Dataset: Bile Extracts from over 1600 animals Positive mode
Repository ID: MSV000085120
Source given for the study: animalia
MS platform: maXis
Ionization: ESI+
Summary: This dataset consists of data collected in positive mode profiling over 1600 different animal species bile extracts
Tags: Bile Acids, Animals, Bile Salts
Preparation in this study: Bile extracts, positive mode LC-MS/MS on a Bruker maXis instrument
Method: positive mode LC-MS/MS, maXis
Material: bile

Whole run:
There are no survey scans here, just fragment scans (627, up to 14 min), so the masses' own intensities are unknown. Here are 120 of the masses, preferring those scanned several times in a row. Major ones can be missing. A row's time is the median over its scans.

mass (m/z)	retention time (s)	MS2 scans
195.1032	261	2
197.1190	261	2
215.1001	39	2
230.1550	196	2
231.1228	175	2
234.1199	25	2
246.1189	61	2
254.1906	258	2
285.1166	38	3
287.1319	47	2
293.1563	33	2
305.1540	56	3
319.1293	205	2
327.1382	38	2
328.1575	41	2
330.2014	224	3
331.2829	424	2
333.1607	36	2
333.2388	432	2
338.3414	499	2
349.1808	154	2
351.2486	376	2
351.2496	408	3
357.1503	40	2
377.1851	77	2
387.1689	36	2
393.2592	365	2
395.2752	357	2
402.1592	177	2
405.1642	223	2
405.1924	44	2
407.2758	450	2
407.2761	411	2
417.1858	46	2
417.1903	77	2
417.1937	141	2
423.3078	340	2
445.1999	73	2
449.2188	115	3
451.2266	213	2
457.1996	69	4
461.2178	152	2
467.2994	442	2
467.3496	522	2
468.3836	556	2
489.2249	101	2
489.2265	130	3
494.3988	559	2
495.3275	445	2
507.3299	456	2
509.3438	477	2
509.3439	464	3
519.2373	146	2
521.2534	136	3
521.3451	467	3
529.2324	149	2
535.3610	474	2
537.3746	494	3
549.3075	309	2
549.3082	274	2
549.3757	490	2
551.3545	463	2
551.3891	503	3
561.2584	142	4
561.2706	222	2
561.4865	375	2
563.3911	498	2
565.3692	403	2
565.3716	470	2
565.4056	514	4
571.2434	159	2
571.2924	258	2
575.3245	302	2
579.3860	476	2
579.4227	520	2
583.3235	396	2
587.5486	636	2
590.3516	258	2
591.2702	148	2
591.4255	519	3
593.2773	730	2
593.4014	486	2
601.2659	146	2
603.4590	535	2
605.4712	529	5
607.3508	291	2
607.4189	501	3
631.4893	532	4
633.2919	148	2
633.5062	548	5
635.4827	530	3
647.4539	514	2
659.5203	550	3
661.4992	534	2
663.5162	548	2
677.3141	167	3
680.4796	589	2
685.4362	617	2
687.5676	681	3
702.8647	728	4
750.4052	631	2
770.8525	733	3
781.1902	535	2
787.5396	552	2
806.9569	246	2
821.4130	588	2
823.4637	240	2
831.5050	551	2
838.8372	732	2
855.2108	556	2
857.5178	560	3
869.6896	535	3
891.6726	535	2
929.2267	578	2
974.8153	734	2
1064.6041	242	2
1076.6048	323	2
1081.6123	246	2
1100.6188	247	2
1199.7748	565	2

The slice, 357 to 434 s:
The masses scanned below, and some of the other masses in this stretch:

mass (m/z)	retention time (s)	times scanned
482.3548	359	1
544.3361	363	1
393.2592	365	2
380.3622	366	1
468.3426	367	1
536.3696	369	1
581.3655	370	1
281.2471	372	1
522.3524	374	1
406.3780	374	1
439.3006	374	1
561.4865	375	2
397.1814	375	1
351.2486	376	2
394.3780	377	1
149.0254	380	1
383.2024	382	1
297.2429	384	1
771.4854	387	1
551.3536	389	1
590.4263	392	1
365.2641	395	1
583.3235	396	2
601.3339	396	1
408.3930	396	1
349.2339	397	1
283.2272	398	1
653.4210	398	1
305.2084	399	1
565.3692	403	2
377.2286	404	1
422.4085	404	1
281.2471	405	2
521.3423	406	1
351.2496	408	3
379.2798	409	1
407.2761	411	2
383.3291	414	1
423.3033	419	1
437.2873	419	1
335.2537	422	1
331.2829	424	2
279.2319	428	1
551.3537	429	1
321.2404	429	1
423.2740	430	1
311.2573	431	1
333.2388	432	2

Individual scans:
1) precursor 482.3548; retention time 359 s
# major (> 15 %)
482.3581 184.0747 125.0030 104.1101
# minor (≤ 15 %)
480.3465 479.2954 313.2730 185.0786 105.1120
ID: Probably LPC O-16:0, C24H52NO6P, as [M+H]+.

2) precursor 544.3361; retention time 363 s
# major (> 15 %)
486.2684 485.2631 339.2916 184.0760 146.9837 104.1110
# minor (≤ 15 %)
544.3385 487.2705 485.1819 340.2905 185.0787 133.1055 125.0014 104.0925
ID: Likely formula C26H52NO7P ([M+Na]+, ion C26H52NNaO7P+). Estimated probability 0.95. Likely class: Glycerophospholipids.
Peaks:
- 544.3385: precursor
- 485.2631: C23H43NaO7P+
- 184.0760: C12H10NO+
- 146.9837: C4H4O4P+

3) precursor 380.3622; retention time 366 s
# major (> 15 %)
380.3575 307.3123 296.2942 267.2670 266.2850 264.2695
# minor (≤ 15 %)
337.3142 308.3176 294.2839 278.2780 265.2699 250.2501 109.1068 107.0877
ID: Tentative composition C23H46N3O+. This ion alone may not settle the call. Estimated probability 0.72.
Peaks:
- 307.3123: C20H39N2+
- 296.2942: C19H38NO+
- 267.2670: C18H35O+
- 266.2850: C18H36N+
- 264.2695: C18H34N+
- 250.2501: C17H32N+

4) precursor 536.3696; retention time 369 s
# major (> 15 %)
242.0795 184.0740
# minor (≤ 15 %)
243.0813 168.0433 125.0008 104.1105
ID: Tentatively the lipid LPC 19:1 (C27H54NO7P, [M+H]+). A better scan would help confirm this. Estimated probability 0.50.

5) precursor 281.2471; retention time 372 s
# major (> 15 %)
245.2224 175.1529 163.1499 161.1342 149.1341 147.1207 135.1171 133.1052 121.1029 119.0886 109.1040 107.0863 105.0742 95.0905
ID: The ion is C18H33O2+. A better scan would help confirm this. Some main peaks are unassigned, so the spectrum may be mixed.

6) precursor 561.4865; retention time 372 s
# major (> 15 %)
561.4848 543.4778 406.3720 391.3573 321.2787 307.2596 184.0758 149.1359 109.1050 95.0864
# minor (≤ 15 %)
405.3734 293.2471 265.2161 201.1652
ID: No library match. No formula scored well. Precursor loses H2O to 543.4778. Low-mass fragments fit 95.0864 C7H11+.

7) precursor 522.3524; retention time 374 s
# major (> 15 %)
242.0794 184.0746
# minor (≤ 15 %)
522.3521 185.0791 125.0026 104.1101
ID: The ion is C26H53NO7P+. Estimated probability 1.00. Likely class: Glycerophospholipids.

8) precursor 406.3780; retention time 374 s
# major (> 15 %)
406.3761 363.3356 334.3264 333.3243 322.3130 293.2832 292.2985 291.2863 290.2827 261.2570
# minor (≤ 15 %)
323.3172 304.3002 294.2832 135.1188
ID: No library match. Ranked ion formulas (unconfirmed): C25H48N3O+ 0.35.

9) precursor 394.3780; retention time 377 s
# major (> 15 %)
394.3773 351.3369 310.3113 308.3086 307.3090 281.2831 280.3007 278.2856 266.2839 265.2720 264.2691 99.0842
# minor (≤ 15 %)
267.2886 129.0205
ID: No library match. Ranked ion formulas (unconfirmed): C24H48N3O+ 0.23.

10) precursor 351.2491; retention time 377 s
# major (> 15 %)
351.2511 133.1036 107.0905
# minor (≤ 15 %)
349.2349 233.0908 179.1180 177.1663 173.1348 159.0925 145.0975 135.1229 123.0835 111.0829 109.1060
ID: Tentative composition C21H35O4+. This ion alone may not settle the call.

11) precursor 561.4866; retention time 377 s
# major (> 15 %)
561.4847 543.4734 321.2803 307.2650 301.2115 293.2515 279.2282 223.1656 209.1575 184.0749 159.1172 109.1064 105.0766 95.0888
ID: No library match. No formula scored well. Precursor loses H2O to 543.4734. Low-mass fragments fit 159.1172 C12H15+.

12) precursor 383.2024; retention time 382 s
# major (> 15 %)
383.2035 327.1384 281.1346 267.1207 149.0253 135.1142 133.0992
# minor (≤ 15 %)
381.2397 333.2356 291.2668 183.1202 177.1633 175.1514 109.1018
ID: The ion is C18H32NaO7+. A better scan would help confirm this.

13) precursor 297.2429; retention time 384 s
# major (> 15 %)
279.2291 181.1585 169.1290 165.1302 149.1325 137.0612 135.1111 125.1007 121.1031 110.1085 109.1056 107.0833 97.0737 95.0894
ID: The ion is C18H33O3+. A better scan would help confirm this. Some main peaks are unassigned, so the spectrum may be mixed.

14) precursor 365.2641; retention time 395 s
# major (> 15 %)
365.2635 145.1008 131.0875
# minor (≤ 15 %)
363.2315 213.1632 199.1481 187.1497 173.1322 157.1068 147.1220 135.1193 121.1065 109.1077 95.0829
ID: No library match. No formula scored well.

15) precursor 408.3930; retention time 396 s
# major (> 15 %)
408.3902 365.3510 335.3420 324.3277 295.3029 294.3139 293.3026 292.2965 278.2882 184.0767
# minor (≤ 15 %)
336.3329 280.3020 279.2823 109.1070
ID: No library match. Ranked ion formulas (unconfirmed): C25H50N3O+ 0.13.

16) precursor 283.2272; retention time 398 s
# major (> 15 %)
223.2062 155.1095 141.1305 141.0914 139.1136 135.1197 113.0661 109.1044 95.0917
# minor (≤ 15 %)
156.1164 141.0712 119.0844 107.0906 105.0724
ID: Tentative composition C17H31O3+. A better scan would help confirm this. Some main peaks are unassigned, so the spectrum may be mixed.

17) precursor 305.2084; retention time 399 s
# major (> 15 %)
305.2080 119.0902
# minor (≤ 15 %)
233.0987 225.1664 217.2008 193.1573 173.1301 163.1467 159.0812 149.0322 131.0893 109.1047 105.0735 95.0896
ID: Tentative composition C17H30NaO3+. This ion alone may not settle the call.

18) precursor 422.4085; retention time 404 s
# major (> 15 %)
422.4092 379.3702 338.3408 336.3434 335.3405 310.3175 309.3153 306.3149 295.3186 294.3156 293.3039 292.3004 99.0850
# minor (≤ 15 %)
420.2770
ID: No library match. Ranked ion formulas (unconfirmed): C26H52N3O+ 0.38.

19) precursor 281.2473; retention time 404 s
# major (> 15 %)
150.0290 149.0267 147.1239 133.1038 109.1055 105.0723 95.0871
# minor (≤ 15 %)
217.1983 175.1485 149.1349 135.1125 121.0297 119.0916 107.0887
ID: Tentative composition C18H33O2+. Some main peaks are unassigned, so the spectrum may be mixed.

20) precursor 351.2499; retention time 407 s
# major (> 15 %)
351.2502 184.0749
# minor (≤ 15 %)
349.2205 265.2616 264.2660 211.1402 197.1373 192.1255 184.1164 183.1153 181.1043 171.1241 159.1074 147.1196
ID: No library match. No formula scored well.

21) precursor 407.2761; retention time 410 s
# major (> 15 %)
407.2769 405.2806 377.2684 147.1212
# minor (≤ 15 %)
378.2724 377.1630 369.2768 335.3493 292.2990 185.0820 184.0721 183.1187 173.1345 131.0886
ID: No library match. No formula scored well. Precursor loses CH2O to 377.2684.

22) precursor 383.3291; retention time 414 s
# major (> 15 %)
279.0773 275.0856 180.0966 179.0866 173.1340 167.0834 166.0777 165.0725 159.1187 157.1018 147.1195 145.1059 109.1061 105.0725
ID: The ion is C27H43O+. Some main peaks are unassigned, so the spectrum may be mixed.

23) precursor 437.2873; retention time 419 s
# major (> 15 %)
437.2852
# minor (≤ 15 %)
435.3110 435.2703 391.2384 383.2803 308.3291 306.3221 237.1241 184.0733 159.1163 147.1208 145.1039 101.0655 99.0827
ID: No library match. No formula scored well.

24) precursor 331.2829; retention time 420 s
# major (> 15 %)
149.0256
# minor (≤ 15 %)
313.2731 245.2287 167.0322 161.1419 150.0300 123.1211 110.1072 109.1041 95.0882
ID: Tentative composition C19H39O4+. Some main peaks are unassigned, so the spectrum may be mixed.

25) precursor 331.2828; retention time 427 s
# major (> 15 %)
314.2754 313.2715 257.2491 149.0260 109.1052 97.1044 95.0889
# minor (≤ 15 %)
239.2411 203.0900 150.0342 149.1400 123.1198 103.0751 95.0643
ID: The ion is C19H39O4+. Some main peaks are unassigned, so the spectrum may be mixed.

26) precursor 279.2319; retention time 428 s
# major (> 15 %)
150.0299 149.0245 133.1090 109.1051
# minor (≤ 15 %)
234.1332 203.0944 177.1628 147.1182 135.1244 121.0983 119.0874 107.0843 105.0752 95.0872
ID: The ion is C18H31O2+. A better scan would help confirm this. Some main peaks are unassigned, so the spectrum may be mixed.

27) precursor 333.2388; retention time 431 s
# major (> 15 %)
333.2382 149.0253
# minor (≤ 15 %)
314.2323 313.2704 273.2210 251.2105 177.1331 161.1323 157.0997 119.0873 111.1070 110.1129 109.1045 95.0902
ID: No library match. No formula scored well. Low-mass fragments fit 161.1323 C12H17+.

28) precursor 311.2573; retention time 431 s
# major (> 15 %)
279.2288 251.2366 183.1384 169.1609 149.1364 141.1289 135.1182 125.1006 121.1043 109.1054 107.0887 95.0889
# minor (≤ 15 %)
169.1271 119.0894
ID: The ion is C19H35O3+. Some main peaks are unassigned, so the spectrum may be mixed.

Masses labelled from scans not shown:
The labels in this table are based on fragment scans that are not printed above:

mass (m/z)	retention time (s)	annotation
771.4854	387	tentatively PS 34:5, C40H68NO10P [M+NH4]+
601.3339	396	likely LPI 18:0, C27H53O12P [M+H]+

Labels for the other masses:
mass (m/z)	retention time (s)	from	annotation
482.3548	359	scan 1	likely LPC O-16:0, C24H52NO6P [M+H]+
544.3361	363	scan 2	probably C26H52NO7P [M+Na]+
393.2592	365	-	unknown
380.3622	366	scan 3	tentatively C23H46N3O+
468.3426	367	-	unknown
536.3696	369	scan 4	tentatively LPC 19:1, C27H54NO7P [M+H]+
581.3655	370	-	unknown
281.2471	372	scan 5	probably C18H33O2+ (the spectrum may be mixed)
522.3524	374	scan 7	C26H53NO7P+
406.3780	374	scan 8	unknown
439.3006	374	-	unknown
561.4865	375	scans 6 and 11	unknown
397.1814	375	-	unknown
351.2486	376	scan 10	tentatively C21H35O4+
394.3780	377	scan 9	unknown
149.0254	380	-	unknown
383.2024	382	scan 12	probably C18H32NaO7+
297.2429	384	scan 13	probably C18H33O3+ (the spectrum may be mixed)
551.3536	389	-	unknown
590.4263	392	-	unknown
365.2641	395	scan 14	unknown
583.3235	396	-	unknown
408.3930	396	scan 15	unknown
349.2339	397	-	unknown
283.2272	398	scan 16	tentatively C17H31O3+ (the spectrum may be mixed)
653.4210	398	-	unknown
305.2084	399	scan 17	tentatively C17H30NaO3+
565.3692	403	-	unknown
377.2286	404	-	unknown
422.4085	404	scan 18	unknown
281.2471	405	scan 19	tentatively C18H33O2+ (the spectrum may be mixed)
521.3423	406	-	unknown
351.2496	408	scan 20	unknown
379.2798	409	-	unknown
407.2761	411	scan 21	unknown
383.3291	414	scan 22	probably C27H43O+ (the spectrum may be mixed)
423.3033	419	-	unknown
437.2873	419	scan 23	unknown
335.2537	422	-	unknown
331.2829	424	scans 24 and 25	tentatively C19H39O4+ (the spectrum may be mixed)
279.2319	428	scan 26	probably C18H31O2+ (the spectrum may be mixed)
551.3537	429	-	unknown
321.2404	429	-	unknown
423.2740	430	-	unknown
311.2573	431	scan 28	probably C19H35O3+ (the spectrum may be mixed)
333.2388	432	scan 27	unknown